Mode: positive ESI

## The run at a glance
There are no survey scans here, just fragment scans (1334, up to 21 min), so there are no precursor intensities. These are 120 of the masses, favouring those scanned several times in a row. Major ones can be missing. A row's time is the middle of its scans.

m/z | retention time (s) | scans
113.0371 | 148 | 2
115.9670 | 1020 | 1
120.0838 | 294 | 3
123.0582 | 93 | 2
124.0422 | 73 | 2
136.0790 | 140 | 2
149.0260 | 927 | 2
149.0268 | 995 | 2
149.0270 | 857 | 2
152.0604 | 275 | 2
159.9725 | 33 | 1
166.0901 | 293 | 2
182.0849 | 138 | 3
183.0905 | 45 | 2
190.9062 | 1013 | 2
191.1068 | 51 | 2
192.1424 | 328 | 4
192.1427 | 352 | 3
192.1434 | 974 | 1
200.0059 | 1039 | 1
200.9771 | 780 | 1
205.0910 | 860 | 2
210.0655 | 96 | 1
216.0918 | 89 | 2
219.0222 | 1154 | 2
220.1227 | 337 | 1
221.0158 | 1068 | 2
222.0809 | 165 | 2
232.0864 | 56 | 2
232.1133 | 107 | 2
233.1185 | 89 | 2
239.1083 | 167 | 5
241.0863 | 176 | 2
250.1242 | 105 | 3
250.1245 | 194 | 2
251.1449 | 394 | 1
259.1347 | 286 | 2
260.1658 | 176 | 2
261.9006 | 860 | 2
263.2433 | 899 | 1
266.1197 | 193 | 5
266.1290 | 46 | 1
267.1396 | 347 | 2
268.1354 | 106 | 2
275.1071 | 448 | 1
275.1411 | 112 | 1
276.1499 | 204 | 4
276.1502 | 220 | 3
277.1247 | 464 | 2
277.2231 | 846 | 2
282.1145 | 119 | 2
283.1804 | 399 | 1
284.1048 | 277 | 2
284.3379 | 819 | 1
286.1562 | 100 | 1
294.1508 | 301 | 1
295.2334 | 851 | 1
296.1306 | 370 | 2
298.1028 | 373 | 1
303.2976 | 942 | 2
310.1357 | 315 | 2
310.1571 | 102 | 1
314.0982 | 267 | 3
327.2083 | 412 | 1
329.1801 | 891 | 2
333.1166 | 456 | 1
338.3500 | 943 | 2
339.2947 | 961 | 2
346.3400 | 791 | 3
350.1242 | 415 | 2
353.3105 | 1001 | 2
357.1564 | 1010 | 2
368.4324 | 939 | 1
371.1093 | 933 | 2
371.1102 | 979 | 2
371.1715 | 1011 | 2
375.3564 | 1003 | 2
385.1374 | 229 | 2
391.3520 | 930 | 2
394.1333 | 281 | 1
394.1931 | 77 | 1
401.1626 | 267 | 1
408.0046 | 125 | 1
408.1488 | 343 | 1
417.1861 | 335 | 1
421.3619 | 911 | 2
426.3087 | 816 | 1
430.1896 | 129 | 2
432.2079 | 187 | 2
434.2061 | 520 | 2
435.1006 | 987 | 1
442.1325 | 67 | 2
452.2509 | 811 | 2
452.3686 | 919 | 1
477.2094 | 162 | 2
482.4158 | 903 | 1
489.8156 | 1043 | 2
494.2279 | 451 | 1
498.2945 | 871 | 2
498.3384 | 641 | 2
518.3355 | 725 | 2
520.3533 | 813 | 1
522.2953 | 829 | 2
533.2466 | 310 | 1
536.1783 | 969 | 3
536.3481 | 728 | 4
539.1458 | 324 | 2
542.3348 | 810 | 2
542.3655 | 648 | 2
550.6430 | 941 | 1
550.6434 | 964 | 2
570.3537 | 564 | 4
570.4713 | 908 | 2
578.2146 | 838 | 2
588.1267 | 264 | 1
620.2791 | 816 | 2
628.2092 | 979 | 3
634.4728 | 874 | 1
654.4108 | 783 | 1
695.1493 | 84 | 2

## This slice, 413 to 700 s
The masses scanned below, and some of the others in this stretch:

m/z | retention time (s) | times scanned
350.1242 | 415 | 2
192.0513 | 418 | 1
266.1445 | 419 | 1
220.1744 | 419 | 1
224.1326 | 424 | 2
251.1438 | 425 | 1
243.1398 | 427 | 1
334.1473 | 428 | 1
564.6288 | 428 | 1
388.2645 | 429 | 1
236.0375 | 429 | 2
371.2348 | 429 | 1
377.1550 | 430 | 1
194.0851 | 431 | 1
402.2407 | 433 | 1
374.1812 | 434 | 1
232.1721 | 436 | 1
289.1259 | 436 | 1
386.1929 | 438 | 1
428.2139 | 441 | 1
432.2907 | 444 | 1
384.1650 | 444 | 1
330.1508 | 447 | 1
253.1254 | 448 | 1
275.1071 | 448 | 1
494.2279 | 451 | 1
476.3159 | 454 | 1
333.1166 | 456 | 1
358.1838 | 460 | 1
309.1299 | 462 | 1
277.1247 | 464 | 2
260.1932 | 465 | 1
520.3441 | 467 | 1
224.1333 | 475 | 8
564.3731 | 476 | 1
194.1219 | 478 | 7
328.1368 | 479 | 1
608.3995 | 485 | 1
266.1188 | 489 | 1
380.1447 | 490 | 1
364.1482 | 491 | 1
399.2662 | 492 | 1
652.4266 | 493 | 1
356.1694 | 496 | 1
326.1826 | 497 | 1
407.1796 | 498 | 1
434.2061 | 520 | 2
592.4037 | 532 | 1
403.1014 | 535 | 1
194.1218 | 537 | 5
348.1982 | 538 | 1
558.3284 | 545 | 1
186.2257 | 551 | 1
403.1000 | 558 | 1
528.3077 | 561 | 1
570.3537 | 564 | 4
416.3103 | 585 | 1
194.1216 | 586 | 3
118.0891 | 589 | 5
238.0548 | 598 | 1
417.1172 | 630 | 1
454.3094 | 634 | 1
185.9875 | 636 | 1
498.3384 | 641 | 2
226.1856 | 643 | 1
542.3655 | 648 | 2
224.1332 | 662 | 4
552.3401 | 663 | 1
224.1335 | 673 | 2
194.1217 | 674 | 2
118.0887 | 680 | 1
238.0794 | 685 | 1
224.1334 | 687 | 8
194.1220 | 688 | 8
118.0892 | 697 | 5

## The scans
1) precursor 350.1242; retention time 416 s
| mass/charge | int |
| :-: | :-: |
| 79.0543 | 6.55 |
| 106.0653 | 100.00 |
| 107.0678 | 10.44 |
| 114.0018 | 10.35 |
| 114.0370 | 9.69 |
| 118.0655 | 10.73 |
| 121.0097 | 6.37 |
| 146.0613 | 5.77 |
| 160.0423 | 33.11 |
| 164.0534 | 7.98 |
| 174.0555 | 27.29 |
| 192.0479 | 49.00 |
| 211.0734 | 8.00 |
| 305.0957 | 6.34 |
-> [M+H]+ of C16H19N3O4S; probably Ampicillin, CC1(C)SC2C(NC(=O)C(N)c3ccccc3)C(=O)N2C1C(=O)O or a near isomer. A better scan would help confirm this. Estimated probability 0.88.
Assigned peaks: 305.0957 C15H17N2O3S+ loss of CH3NO | 192.0479 C10H10NOS+ | 174.0555 C10H8NO2+ | 164.0534 C9H10NS+ | 160.0423 C6H10NO2S+ | 146.0613 C9H8NO+ | 121.0097 C7H5S+ | 118.0655 C8H8N+ | 114.0370 C5H8NS+ | 114.0018 C4H4NOS+ | 106.0653 C7H8N+ | 79.0543 C6H7+

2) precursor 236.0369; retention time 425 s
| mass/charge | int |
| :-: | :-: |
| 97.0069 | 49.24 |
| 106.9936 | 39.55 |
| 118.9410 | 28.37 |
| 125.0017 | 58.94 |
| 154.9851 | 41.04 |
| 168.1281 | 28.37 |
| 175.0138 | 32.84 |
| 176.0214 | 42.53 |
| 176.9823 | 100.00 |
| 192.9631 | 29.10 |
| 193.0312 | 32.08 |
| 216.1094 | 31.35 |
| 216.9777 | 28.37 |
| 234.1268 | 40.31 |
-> Neutral losses: HNCO to 193.0312, C5H7NO3 to 106.9936. No formula scored well. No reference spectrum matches.

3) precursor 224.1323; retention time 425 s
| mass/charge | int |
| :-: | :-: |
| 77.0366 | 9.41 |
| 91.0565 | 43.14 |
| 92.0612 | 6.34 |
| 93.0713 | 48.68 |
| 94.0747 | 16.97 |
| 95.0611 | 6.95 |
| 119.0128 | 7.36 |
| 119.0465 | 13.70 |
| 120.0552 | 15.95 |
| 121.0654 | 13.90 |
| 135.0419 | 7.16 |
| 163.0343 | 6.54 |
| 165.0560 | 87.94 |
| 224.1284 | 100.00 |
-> Ion formula C12H18NO3+; adduct and structure open. A better scan would help confirm this. Estimated probability 0.97.
Assigned peaks: 224.1284 precursor | 165.0560 C9H9O3+ loss of C3H9N | 121.0654 C8H9O+ | 93.0713 C7H9+

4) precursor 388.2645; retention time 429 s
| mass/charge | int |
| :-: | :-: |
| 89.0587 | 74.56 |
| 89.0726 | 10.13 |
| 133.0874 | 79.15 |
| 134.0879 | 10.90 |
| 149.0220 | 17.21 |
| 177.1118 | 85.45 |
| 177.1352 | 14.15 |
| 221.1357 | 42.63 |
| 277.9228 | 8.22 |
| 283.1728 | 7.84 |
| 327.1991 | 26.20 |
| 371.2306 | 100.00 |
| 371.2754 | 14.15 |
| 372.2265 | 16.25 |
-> By mass alone: 89.0726 C3H9N2O+, 89.0587 C4H9O2+. Commonly read as 89.0587 (polyethylene glycol unit), though other structures fit. No formula scored well. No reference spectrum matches.

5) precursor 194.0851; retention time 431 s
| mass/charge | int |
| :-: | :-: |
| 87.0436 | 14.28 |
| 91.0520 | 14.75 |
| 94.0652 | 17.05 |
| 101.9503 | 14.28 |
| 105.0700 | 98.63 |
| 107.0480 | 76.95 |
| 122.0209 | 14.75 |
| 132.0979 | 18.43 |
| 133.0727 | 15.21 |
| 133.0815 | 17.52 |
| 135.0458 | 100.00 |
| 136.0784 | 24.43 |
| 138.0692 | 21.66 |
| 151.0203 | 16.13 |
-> Tentative composition C10H12NO3+. A better scan would help confirm this. Estimated probability 0.78.
Candidates for C10H11NO3 [M+H]+, with the chance of each: 3-Carbamoyl-2-phenylpropionaldehyde, NC(=O)OCC(C=O)c1ccccc1 0.10 | not listed 0.90
Assigned peaks: 135.0458 C8H7O2+ loss of C2H5NO | 107.0480 C7H7O+ loss of C3H5NO2 | 105.0700 C8H9+ loss of C2H3NO3 | 94.0652 C6H8N+ | 87.0436 C4H7O2+

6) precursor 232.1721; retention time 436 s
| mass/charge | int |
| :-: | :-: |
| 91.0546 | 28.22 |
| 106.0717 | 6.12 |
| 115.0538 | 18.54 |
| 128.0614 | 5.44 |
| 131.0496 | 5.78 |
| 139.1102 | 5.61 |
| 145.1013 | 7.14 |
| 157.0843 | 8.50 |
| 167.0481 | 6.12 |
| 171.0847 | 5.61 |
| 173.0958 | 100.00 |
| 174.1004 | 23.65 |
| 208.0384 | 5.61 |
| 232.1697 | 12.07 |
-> Ion formula C15H22NO+; adduct and structure open. Estimated probability 0.96.
Assigned peaks: 232.1697 precursor | 173.0958 C12H13O+ loss of C3H9N | 145.1013 C11H13+ loss of C4H9NO | 139.1102 C9H15O+ loss of C6H7N | 131.0496 C9H7O+ | 115.0538 C9H7+ | 91.0546 C7H7+

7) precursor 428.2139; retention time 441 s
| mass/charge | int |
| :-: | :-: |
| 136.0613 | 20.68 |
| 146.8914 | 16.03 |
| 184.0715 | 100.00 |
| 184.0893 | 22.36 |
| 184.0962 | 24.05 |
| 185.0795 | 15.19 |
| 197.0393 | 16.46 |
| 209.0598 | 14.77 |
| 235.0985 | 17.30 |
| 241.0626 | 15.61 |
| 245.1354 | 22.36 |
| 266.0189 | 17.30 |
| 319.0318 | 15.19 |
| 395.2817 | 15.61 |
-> Tentative formulas, best first: C21H34NO6S+ 0.11. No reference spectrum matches.

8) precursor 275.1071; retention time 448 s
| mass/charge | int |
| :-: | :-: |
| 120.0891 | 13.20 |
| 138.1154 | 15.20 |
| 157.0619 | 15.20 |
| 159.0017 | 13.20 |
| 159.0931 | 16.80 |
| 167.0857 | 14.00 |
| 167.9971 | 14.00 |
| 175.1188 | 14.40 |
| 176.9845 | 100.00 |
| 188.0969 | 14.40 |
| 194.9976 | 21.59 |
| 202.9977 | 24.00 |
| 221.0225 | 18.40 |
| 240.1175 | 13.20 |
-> No formula scored well. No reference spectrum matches.

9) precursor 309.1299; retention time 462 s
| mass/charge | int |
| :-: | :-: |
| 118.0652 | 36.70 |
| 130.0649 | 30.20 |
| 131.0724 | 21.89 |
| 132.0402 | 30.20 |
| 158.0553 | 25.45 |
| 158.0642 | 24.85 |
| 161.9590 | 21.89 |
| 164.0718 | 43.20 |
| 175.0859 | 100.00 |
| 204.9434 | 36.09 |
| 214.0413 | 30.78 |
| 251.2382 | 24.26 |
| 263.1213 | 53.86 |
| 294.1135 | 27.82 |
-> Neutral losses: CH2O2 to 263.1213. Tentative formulas, best first: C15H21N2O3S+ 0.49. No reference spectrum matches.

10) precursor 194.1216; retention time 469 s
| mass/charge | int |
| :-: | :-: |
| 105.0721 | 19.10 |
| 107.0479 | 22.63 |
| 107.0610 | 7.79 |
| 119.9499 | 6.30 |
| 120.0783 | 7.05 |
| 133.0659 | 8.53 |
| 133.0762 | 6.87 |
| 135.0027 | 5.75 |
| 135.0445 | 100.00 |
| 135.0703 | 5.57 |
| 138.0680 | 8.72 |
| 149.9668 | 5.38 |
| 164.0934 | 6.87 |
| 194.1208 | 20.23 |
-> Ion formula C11H16NO2+; adduct and structure open. A better scan would help confirm this. Estimated probability 0.96.
Assigned peaks: 135.0445 C8H7O2+ loss of C3H9N | 133.0659 C9H9O+ loss of C2H7NO | 107.0479 C7H7O+ loss of C4H9NO

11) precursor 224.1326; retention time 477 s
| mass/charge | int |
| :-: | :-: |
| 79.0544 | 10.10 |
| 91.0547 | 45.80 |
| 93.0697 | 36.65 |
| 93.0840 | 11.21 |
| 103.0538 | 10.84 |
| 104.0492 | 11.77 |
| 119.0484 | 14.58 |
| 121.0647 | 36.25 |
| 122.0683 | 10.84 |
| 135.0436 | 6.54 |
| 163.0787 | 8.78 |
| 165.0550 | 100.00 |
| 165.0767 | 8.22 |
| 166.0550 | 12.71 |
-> Ion formula C12H18NO3+; adduct and structure open. Estimated probability 1.00.
Assigned peaks: 165.0550 C9H9O3+ loss of C3H9N | 135.0436 C8H7O2+ loss of C4H11NO | 121.0647 C8H9O+ | 119.0484 C8H7O+ | 104.0492 C7H6N+ | 103.0538 C8H7+ | 93.0697 C7H9+ | 91.0547 C7H7+ | 79.0544 C6H7+

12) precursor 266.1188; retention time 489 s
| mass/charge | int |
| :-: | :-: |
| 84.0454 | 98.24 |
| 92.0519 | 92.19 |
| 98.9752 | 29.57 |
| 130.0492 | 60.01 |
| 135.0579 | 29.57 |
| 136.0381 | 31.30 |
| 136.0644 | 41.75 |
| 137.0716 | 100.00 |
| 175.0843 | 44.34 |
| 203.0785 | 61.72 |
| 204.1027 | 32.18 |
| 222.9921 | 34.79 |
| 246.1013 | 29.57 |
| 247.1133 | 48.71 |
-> By mass alone: 84.0454 C4H6NO+. Commonly read as 84.0454 (glutamate or glutamine fragment), though other structures fit. No formula scored well. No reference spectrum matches.

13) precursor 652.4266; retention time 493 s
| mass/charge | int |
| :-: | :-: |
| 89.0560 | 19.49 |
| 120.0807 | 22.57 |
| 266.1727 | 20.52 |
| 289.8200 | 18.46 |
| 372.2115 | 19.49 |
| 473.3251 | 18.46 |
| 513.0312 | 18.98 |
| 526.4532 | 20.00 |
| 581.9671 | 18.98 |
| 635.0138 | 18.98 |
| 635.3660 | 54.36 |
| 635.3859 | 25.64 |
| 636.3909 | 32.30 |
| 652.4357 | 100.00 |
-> Tentative composition C32H62NO12+. This spectrum alone may not be enough to confirm it.

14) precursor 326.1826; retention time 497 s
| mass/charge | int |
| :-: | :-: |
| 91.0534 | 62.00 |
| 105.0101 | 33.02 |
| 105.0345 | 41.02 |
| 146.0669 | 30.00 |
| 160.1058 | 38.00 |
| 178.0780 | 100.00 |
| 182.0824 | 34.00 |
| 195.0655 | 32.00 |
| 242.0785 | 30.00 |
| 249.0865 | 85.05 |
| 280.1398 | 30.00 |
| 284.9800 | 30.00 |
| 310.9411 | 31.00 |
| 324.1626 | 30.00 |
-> Neutral losses: C2H6O to 280.1398. No formula scored well. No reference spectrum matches.

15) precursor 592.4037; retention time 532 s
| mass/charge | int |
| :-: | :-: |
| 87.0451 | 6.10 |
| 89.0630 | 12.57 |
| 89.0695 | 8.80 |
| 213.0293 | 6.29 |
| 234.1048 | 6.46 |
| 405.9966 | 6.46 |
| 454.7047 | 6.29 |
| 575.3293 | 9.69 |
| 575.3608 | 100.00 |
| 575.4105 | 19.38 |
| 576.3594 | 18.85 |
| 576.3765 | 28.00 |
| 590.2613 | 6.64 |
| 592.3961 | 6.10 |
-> By mass alone: 89.0695 C3H9N2O+, 87.0451 C4H7O2+. No formula scored well. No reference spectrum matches.

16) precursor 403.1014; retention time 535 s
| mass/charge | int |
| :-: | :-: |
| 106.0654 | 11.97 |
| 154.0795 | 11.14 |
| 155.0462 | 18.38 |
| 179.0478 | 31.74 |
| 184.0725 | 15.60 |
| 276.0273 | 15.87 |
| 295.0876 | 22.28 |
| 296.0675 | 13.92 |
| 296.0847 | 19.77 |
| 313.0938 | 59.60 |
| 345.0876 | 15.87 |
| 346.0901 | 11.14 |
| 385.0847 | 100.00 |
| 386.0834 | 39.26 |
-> Neutral losses: H2O to 385.0847. No formula scored well. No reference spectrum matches.

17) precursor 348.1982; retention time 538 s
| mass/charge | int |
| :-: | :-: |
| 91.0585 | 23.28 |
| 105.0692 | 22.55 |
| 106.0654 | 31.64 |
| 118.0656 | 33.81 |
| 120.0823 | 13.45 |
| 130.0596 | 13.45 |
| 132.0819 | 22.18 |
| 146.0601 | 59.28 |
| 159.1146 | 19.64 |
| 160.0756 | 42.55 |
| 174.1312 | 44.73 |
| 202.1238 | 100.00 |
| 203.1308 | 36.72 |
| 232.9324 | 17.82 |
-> Tentative formulas, best first: C15H30N3O4S+ 0.08. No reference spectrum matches.

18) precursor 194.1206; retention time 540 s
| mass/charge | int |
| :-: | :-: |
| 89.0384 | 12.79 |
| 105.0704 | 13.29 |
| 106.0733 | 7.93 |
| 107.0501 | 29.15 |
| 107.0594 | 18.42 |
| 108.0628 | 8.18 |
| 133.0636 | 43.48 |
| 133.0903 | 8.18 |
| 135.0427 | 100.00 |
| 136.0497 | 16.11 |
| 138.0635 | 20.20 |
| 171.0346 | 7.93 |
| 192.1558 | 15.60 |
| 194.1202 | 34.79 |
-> Tentative composition C11H16NO2+. Estimated probability 0.80.
Assigned peaks: 135.0427 C8H7O2+ loss of C3H9N | 133.0636 C9H9O+ loss of C2H7NO | 107.0501 C7H7O+ loss of C4H9NO | 105.0704 C8H9+ loss of C3H7NO2 | 89.0384 C7H5+

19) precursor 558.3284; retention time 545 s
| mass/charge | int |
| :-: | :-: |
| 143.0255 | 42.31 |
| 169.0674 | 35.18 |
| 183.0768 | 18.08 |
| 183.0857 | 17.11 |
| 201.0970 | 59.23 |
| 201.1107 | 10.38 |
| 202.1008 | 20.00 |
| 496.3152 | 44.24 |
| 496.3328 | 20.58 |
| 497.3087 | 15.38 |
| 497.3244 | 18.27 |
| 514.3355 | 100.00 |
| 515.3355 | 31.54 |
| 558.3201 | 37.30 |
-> Neutral losses: CO2 to 514.3355. No formula scored well. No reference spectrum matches.

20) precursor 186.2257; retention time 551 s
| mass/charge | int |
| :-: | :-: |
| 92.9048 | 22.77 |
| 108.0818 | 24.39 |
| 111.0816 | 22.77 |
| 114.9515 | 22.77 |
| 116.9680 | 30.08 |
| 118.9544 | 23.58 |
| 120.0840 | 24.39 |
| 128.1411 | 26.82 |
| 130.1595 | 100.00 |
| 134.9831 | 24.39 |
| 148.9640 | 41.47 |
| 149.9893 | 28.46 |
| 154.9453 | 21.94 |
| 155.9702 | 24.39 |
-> No formula scored well. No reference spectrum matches.

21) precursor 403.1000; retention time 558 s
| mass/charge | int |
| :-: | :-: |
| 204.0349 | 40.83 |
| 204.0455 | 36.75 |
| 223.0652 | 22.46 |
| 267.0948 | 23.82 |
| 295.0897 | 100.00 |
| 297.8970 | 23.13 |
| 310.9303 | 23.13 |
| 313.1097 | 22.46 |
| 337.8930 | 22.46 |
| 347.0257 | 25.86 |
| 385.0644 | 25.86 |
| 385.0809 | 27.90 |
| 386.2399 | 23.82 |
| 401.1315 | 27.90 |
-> Tentative formulas, best first: C22H16ClN4O2+ 0.11. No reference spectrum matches.

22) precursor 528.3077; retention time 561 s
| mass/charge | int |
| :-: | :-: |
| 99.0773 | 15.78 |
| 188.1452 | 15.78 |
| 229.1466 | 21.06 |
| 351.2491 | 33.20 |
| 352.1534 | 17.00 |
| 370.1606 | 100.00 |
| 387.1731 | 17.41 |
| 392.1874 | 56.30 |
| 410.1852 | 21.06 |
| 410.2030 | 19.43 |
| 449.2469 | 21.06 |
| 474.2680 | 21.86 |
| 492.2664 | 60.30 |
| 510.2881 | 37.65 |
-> Neutral losses: 3 H2O to 474.2680. No formula scored well. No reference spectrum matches.

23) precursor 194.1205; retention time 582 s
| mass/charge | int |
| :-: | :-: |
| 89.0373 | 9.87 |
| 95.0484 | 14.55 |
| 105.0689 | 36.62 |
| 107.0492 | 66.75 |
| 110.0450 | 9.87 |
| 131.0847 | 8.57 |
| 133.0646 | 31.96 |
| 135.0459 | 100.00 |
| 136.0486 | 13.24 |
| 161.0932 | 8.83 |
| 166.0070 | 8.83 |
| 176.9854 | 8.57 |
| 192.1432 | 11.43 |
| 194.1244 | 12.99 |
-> Ion formula C11H16NO2+; adduct and structure open. Estimated probability 0.96.
Assigned peaks: 135.0459 C8H7O2+ loss of C3H9N | 133.0646 C9H9O+ loss of C2H7NO | 131.0847 C10H11+ loss of CH5NO2 | 107.0492 C7H7O+ loss of C4H9NO | 105.0689 C8H9+ loss of C3H7NO2 | 95.0484 C6H7O+ loss of C5H9NO | 89.0373 C7H5+

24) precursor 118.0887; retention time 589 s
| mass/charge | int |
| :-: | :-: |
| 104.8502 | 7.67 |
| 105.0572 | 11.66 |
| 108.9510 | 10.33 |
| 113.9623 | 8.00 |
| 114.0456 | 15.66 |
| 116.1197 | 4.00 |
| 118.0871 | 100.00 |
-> Tentative composition C5H12NO2+. A better scan would help confirm this.

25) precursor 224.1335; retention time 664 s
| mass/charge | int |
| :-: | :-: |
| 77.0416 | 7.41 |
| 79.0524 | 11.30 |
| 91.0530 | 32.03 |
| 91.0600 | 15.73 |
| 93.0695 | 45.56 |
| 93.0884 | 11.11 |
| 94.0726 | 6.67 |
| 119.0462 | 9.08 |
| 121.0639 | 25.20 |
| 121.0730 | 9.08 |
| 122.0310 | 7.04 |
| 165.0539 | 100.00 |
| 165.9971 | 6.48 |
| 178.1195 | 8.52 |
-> No formula scored well. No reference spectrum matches.

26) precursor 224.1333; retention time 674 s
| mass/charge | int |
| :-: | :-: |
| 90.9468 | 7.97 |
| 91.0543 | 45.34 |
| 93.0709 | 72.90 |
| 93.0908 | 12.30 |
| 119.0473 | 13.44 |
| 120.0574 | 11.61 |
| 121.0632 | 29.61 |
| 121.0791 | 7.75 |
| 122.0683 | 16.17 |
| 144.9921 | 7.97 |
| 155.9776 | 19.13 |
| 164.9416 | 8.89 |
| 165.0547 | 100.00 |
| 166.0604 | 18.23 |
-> No formula scored well. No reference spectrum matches.

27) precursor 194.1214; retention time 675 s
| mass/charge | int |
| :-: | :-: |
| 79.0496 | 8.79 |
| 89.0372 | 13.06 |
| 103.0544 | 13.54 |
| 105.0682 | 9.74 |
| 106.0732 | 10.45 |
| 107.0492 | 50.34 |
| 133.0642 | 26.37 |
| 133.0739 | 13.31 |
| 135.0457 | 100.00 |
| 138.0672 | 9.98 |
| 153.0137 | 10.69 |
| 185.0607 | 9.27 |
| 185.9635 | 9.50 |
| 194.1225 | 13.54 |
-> Ion formula C11H16NO2+; adduct and structure open. A better scan would help confirm this. Estimated probability 0.96.
Assigned peaks: 135.0457 C8H7O2+ loss of C3H9N | 133.0642 C9H9O+ loss of C2H7NO | 107.0492 C7H7O+ loss of C4H9NO | 105.0682 C8H9+ loss of C3H7NO2 | 103.0544 C8H7+ loss of C3H9NO2 | 89.0372 C7H5+

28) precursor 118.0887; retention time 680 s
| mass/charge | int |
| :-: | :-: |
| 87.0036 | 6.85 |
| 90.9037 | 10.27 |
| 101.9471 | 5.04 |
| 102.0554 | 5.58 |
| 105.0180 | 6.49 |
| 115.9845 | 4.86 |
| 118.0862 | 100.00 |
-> Tentative composition C5H12NO2+. A better scan would help confirm this.

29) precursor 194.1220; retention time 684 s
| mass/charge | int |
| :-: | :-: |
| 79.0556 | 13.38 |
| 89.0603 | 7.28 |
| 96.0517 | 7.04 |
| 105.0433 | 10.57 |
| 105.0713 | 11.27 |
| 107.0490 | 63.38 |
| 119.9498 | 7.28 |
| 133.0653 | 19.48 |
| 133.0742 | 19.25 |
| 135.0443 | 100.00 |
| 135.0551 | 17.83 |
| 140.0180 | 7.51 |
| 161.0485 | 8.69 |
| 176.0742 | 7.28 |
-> By mass alone: 89.0603 C4H9O2+. No formula scored well. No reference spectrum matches.

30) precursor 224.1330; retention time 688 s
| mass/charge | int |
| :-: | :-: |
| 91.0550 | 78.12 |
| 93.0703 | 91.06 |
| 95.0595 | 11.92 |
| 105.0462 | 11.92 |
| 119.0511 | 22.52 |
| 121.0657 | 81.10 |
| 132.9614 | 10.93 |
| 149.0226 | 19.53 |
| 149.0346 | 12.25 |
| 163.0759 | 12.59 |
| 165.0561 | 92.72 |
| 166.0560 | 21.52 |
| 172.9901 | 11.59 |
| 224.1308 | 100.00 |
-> Neutral losses: C3H9N to 165.0561. No formula scored well. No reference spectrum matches.

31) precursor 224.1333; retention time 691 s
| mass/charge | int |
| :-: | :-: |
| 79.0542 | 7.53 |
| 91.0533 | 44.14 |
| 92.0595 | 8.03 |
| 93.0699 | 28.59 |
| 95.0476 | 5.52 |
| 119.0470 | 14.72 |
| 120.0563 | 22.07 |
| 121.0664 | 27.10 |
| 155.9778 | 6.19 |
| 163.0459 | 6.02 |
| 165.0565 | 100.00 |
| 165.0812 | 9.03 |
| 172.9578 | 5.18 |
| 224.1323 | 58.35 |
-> Neutral losses: C3H9N to 165.0565. Tentative formulas, best first: C9H22NO3S+ 0.36. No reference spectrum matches.

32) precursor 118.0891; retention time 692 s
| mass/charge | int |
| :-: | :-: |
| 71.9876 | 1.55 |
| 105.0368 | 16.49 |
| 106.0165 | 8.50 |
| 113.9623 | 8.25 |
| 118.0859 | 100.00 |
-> Tentative composition C5H12NO2+.

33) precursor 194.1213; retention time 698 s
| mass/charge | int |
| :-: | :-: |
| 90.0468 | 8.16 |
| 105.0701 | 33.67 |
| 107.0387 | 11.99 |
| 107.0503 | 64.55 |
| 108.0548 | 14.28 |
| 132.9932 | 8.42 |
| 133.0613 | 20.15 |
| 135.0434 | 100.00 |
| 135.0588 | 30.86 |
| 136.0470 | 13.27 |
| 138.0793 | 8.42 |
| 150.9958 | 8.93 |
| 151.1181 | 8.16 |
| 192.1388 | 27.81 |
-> Tentative composition C11H16NO2+. A better scan would help confirm this. Estimated probability 0.90.
Assigned peaks: 135.0434 C8H7O2+ loss of C3H9N | 107.0503 C7H7O+ loss of C4H9NO | 105.0701 C8H9+ loss of C3H7NO2

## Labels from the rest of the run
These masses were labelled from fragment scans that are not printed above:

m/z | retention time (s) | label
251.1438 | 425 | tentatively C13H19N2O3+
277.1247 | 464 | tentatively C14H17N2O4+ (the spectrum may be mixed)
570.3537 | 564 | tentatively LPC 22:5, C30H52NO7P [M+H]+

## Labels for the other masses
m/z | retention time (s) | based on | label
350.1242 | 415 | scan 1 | likely Ampicillin or an isomer, C16H19N3O4S [M+H]+
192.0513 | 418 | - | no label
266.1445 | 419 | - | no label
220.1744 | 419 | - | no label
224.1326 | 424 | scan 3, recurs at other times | probably C12H18NO3+ (perhaps background, or a peak's tail)
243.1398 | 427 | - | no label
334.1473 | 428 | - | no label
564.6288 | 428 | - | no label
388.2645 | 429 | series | likely an ethoxylated polymer, in a series 44.026 Da apart in neutral mass
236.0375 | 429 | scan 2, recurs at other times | no label (perhaps background, or a peak's tail)
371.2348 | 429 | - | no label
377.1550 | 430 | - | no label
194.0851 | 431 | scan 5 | tentatively C10H12NO3+
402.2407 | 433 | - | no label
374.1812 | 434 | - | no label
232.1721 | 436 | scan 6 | C15H22NO+
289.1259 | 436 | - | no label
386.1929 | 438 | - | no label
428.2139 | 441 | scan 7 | no label
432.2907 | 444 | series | likely an ethoxylated polymer, in a series 44.026 Da apart in neutral mass
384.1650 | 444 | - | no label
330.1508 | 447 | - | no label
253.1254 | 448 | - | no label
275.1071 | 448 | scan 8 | no label
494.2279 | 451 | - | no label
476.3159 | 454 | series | likely an ethoxylated polymer, in a series 44.026 Da apart in neutral mass
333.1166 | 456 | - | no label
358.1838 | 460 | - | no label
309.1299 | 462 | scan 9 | no label
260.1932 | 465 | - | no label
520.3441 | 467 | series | likely an ethoxylated polymer, in a series 44.026 Da apart in neutral mass
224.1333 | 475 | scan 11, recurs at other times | C12H18NO3+ (perhaps background, or a peak's tail)
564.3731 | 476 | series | likely an ethoxylated polymer, in a series 44.026 Da apart in neutral mass
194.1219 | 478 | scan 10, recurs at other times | probably C11H16NO2+ (perhaps background, or a peak's tail)
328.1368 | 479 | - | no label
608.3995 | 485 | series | likely an ethoxylated polymer, in a series 44.026 Da apart in neutral mass
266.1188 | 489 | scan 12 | no label
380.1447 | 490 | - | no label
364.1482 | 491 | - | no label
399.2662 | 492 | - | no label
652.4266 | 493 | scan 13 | tentatively C32H62NO12+, in a PEG-type series, so probably a contaminant
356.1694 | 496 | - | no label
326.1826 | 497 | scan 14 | no label
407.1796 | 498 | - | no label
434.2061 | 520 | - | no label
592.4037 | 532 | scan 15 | no label
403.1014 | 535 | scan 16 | no label
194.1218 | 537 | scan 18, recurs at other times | tentatively C11H16NO2+ (perhaps background, or a peak's tail)
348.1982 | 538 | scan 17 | no label
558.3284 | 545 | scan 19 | no label
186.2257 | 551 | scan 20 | no label
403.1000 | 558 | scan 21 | no label
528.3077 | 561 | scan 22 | no label
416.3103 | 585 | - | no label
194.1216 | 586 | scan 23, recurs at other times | C11H16NO2+ (perhaps background, or a peak's tail)
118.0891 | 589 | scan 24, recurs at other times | tentatively C5H12NO2+ (perhaps background, or a peak's tail)
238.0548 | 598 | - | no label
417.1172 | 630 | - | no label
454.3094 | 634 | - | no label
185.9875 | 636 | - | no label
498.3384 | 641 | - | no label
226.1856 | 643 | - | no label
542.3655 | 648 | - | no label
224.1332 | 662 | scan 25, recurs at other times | no label (perhaps background, or a peak's tail)
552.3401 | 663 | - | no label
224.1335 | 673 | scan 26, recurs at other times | no label (perhaps background, or a peak's tail)
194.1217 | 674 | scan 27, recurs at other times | probably C11H16NO2+ (perhaps background, or a peak's tail)
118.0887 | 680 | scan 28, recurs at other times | tentatively C5H12NO2+ (perhaps background, or a peak's tail)
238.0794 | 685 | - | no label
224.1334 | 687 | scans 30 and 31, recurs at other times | no label (perhaps background, or a peak's tail)
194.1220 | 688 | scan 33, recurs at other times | tentatively C11H16NO2+ (perhaps background, or a peak's tail)
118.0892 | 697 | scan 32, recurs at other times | tentatively C5H12NO2+ (perhaps background, or a peak's tail)